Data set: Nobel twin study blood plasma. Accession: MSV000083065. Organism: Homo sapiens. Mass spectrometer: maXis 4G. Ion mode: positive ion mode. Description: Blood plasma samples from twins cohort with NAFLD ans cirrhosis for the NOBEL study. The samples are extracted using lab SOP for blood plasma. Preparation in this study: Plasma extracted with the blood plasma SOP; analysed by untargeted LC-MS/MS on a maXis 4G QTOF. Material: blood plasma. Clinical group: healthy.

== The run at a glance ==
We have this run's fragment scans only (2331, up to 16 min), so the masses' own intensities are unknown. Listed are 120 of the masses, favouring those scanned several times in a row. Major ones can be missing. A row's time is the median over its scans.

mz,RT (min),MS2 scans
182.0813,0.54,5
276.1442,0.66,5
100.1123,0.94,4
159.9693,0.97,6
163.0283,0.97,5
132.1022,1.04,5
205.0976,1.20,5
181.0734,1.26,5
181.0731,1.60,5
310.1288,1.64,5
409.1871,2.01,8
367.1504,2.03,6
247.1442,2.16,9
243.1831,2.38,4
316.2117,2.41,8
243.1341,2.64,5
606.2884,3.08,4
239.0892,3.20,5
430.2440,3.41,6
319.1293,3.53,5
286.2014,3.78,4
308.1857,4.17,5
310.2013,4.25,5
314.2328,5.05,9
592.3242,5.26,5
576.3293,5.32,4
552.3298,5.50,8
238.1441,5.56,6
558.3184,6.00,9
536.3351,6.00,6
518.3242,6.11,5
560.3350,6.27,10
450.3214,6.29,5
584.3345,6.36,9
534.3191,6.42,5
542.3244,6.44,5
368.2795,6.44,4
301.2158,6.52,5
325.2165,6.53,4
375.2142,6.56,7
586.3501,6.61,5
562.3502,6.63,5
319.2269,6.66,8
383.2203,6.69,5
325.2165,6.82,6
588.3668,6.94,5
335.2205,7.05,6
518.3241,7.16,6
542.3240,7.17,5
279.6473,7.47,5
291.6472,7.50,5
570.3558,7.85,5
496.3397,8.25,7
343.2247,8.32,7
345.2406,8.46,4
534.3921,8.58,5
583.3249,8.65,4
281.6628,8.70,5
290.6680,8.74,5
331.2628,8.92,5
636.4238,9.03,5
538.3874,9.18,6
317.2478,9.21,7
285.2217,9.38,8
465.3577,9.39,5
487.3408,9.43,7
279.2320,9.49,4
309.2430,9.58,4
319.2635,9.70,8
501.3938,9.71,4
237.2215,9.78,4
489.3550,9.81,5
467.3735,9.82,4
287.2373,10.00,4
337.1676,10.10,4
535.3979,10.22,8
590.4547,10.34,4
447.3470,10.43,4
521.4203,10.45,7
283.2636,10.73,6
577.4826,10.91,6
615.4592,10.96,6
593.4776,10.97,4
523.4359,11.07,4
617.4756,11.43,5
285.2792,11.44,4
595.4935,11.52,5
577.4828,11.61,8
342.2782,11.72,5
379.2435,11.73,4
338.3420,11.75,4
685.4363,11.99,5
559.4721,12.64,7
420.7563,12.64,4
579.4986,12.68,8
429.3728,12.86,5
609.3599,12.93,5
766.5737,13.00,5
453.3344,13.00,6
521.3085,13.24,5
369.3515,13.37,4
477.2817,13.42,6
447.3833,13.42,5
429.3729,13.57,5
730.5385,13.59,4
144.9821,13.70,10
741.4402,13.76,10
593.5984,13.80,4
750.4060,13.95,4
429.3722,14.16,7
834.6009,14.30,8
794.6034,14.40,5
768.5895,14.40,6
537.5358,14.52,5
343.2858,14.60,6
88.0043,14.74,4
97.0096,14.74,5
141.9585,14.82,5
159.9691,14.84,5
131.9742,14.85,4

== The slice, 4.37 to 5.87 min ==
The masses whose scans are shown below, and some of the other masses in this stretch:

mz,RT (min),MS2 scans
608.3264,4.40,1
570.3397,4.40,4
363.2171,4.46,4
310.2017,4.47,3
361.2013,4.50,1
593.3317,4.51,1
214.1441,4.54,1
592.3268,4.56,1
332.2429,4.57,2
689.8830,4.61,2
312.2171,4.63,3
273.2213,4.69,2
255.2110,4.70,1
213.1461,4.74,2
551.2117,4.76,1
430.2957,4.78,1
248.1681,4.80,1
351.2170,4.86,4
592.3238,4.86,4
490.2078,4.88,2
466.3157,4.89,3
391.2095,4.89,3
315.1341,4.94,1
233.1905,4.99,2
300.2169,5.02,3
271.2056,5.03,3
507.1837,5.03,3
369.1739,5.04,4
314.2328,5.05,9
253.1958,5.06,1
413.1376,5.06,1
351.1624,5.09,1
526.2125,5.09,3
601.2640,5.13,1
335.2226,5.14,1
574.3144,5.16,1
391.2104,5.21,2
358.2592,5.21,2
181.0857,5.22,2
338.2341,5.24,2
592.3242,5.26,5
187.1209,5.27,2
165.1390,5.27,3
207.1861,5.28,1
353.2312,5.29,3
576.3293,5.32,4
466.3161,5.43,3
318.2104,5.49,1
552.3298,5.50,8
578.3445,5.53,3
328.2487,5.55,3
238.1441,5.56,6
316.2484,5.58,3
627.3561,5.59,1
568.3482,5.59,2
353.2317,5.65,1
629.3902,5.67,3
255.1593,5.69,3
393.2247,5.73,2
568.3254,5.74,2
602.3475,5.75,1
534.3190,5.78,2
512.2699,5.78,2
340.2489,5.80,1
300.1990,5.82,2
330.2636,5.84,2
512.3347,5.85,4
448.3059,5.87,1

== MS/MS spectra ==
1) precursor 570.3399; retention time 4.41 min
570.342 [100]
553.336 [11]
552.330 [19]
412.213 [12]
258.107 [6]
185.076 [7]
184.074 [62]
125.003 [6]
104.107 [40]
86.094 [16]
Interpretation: Tentatively the lipid LPC 18:1;O3 (C26H52NO10P, [M+H]+). A better scan would help confirm this. Confidence 0.89.
Assigned peaks: 104.107: C5H14NO+ | 552.330: C26H51NO9P+ loss of H2O | 570.342: C26H53NO10P+ precursor

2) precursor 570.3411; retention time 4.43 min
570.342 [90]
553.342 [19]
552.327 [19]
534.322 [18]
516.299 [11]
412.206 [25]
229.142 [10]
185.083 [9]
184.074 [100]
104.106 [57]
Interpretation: Ion formula C26H53NO10P+; adduct and structure open. A better scan would help confirm this.

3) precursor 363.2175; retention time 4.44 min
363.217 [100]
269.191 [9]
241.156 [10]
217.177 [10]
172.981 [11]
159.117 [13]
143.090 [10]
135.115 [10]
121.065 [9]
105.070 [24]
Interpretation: Tentative composition C21H31O5+. A better scan would help confirm this.

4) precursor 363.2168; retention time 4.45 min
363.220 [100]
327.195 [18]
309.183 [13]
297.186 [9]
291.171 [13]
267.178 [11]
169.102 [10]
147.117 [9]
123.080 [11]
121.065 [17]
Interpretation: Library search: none. No confident formula. Mass differences fit 2 H2O to 327.195. By mass alone: 147.117 C11H15+, 123.080 C8H11O+, 121.065 C8H9O+.

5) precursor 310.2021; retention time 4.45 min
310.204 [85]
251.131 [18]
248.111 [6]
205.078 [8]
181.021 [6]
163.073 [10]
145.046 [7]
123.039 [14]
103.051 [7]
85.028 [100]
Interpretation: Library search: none. No confident formula. By mass alone: 85.028 C4H5O2+.

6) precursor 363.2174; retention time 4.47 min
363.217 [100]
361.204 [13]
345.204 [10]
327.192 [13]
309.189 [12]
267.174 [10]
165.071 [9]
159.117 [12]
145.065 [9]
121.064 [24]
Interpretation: Ion formula C21H31O5+; adduct and structure open.

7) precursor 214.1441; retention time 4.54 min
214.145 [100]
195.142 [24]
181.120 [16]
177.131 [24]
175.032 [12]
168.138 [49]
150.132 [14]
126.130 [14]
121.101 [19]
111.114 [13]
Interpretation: Tentative composition C11H20NO3+. Much of the strong signal is not assigned to this ion.

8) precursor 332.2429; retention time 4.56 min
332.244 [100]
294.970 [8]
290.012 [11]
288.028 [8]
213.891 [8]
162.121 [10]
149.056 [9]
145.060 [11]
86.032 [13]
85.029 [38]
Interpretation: Ion formula C17H34NO5+; adduct and structure open. A better scan would help confirm this.

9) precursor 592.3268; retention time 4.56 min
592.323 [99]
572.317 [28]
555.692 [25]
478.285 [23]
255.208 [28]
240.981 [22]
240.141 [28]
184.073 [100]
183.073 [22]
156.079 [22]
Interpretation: Tentative composition C28H51NO10P+. A better scan would help confirm this.

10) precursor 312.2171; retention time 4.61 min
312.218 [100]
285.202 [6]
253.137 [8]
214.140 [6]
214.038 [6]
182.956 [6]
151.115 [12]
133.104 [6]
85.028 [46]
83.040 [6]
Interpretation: Ion formula C17H30NO4+; adduct and structure open.

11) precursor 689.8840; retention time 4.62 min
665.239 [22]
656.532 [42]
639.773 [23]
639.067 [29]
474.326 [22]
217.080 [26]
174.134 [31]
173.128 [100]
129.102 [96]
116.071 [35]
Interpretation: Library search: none. No confident formula. By mass alone: 129.102 C6H13N2O+.

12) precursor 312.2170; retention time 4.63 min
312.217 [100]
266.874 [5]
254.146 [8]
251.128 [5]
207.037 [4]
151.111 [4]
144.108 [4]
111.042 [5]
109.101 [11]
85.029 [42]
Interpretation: Ion formula C17H30NO4+; adduct and structure open. Confidence 0.97.
Assigned peaks: 85.029: C4H5O2+ | 109.101: C8H13+ | 151.111: C10H15O+ | 312.217: C17H30NO4+ precursor

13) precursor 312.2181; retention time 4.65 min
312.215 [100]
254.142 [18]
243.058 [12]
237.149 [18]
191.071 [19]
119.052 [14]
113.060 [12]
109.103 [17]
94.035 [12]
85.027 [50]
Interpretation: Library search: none. No confident formula. By mass alone: 113.060 C6H9O2+.

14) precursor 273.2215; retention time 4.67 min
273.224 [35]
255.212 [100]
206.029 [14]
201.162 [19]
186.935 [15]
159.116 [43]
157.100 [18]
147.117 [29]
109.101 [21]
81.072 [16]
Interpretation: Ion formula C19H29O+; adduct and structure open.

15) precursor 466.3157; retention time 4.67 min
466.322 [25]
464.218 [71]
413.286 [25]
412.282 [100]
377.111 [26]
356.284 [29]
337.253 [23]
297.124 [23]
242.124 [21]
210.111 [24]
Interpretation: Tentative composition C26H44NO6+. A better scan would help confirm this. Much of the strong signal is not assigned to this ion.

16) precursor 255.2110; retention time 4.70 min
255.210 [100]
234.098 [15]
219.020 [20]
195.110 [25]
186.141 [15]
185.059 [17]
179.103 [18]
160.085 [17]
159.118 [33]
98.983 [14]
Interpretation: Tentative composition C19H27+. A better scan would help confirm this. Much of the strong signal is not assigned to this ion.

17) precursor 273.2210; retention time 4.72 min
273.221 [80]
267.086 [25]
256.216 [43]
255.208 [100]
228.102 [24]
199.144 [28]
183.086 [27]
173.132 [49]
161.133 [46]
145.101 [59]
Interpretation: Tentative composition C19H29O+. Much of the strong signal is not assigned to this ion.

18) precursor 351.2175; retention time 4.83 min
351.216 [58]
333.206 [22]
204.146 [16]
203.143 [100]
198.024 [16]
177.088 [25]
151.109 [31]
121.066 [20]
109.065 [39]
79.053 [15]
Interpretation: Tentative composition C20H31O5+.

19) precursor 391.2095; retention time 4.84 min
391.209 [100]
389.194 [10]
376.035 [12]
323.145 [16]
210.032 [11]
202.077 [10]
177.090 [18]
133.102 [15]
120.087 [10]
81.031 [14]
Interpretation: Tentative composition C20H32NaO6+.

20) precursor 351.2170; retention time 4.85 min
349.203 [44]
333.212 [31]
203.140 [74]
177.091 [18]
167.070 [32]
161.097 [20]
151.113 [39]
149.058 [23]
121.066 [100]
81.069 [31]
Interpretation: Ion formula C20H31O5+; adduct and structure open. Much of the strong signal is not assigned to this ion.

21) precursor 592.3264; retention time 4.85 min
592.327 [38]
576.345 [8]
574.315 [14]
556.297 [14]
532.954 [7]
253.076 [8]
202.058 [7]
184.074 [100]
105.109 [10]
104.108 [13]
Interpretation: Likely formula C28H50NO10P ([M+H]+, ion C28H51NO10P+). A better scan would help confirm this. Confidence 0.74.
Structure candidates for C28H50NO10P [M+H]+, most likely first: 2-(prostaglandin H2)-glycero-3-phosphocholine, CCCCCC(O)C=CC1C2CC(OO2)C1CC=CCCCC(=O)OC(CO)COP(=O)([O-])OCC[N+](C)(C)C: 27% | 2-(prostaglandin E2)-glycero-3-phosphocholine, CCCCCC(O)C=CC1C(O)CC(=O)C1CC=CCCCC(=O)OC(CO)COP(=O)([O-])OCC[N+](C)(C)C: 25% | other: 48%
Assigned peaks: 104.108: C5H14NO+ | 574.315: C28H49NO9P+ loss of H2O | 592.327: C28H51NO10P+ precursor

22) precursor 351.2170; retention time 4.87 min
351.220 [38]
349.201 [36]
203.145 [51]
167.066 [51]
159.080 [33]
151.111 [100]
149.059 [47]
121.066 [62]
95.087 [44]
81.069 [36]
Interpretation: Ion formula C20H31O5+; adduct and structure open. Much of the strong signal is not assigned to this ion.

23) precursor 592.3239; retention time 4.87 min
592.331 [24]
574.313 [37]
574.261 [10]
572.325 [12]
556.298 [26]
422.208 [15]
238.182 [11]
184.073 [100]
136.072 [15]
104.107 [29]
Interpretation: Tentative composition C28H51NO10P+. Confidence 0.58.
Structure candidates for C28H50NO10P [M+H]+, most likely first: 2-(prostaglandin H2)-glycero-3-phosphocholine, CCCCCC(O)C=CC1C2CC(OO2)C1CC=CCCCC(=O)OC(CO)COP(=O)([O-])OCC[N+](C)(C)C: 39% | 2-(prostaglandin E2)-glycero-3-phosphocholine, CCCCCC(O)C=CC1C(O)CC(=O)C1CC=CCCCC(=O)OC(CO)COP(=O)([O-])OCC[N+](C)(C)C: 13% | other: 48%
Assigned peaks: 104.107: C5H14NO+ | 574.313: C28H49NO9P+ loss of H2O | 592.331: C28H51NO10P+ precursor

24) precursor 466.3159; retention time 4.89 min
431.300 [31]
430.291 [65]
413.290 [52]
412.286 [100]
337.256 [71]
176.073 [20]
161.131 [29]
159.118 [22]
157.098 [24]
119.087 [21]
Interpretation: Ion formula C26H44NO6+; adduct and structure open.

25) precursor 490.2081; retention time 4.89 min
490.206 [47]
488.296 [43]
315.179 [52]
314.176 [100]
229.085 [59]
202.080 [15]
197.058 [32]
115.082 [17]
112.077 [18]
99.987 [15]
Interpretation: Tentative composition C25H32NO9+.

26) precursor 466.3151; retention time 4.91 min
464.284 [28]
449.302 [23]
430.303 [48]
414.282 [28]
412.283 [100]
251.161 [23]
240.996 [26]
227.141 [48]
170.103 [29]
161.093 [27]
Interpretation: Ion formula C26H44NO6+; adduct and structure open. A better scan would help confirm this. Much of the strong signal is not assigned to this ion.

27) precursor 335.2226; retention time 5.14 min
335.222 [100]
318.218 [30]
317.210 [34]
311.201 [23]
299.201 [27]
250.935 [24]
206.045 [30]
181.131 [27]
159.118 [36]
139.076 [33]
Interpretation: Tentative composition C20H31O4+. Much of the strong signal is not assigned to this ion.

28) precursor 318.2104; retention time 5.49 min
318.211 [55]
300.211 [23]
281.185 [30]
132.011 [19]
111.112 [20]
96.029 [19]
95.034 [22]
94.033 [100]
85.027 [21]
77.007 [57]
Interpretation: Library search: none. No confident formula.

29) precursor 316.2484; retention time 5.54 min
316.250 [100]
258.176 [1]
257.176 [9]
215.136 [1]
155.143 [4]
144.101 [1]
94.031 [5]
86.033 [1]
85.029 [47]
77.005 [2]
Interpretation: CAR 10:0, C17H33NO4, [M+H]+; acylcarnitine by its class-specific fragments.
Assigned peaks: 85.029: C4H5O2+ | 155.143: C10H19O+ | 316.250: C17H34NO4+ precursor

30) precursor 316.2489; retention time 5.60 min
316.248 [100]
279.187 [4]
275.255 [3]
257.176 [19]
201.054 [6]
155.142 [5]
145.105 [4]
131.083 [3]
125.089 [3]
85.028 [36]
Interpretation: Ion formula C17H34NO4+; adduct and structure open. Confidence 0.99.
Assigned peaks: 85.028: C4H5O2+ | 257.176: C14H25O4+ loss of C3H9N | 316.248: C17H34NO4+ precursor

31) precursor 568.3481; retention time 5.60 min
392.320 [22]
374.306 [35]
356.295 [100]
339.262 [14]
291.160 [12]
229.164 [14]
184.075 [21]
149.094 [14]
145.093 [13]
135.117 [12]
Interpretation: Ion formula C30H50NO9+; adduct and structure open. Confidence 0.91.
Assigned peaks: 135.117: C10H15+ | 356.295: C24H38NO+ | 374.306: C24H40NO2+

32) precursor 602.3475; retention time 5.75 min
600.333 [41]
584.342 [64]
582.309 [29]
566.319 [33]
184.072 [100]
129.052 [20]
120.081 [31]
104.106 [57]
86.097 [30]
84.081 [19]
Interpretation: Tentative composition C30H53NO9P+. A better scan would help confirm this.

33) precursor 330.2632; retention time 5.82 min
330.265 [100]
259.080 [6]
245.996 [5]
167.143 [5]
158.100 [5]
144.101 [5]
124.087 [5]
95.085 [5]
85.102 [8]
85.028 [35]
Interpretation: acylcarnitine; CAR 11:0; C18H35NO4; [M+H]+. Branching and the place of the chain on the backbone are not determined.
Assigned peaks: 85.028: C4H5O2+ | 85.102: C6H13+ | 95.085: C7H11+ | 167.143: C11H19O+ | 330.265: C18H36NO4+ precursor

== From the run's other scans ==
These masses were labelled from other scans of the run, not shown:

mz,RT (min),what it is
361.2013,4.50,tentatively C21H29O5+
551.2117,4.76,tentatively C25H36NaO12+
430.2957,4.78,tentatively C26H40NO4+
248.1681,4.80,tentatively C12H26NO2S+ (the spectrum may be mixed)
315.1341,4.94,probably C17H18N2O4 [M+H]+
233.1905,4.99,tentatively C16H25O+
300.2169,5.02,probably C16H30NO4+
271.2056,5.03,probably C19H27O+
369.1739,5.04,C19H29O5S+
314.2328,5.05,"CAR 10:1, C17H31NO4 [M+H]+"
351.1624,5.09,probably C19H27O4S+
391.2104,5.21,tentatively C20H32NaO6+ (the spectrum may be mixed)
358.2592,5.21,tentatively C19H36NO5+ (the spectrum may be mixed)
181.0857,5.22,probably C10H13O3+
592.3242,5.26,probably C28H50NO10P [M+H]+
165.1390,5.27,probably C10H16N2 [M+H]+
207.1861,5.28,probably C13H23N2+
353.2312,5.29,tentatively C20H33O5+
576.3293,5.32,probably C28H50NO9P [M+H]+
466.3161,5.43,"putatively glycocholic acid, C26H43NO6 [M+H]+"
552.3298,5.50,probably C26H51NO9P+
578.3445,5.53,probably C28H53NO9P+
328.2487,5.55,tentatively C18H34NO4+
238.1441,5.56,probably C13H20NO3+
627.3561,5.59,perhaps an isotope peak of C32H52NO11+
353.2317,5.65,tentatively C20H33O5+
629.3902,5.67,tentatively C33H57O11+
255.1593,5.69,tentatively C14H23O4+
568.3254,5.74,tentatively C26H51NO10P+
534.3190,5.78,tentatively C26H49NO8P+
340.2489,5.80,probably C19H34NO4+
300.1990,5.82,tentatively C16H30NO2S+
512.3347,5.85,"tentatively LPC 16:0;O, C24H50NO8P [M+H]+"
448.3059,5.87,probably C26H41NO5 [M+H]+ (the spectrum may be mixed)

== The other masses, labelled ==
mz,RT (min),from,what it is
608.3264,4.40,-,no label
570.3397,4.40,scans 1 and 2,"tentatively LPC 18:1;O3, C26H52NO10P [M+H]+"
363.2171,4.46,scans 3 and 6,tentatively C21H31O5+
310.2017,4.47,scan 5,no label
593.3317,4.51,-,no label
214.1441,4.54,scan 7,tentatively C11H20NO3+ (the spectrum may be mixed)
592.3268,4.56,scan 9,tentatively C28H51NO10P+
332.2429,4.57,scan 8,probably C17H34NO5+
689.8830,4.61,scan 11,no label
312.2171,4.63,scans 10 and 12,probably C17H30NO4+
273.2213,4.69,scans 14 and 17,probably C19H29O+
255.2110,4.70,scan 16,tentatively C19H27+ (the spectrum may be mixed)
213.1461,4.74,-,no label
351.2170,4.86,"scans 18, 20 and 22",tentatively C20H31O5+
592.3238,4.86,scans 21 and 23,probably C28H50NO10P [M+H]+
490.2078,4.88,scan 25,tentatively C25H32NO9+
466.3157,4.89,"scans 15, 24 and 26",tentatively C26H44NO6+ (the spectrum may be mixed)
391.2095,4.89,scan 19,tentatively C20H32NaO6+
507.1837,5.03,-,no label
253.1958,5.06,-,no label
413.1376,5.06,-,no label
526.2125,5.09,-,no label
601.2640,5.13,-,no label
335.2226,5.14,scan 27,tentatively C20H31O4+ (the spectrum may be mixed)
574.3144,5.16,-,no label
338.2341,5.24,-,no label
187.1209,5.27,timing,probably [M+Na]+ of the molecule that gives 165.1390 (C10H16N2)
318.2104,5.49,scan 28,no label
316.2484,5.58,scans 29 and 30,"CAR 10:0, C17H33NO4 [M+H]+"
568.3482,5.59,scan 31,C30H50NO9+
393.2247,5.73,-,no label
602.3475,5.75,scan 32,tentatively C30H53NO9P+
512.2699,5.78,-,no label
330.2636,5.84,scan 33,"CAR 11:0, C18H35NO4 [M+H]+"

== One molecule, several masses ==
- At 5.27 min, 2 masses probably come from one molecule, C10H16N2: 165.1390 [M+H]+ and 187.1209 [M+Na]+.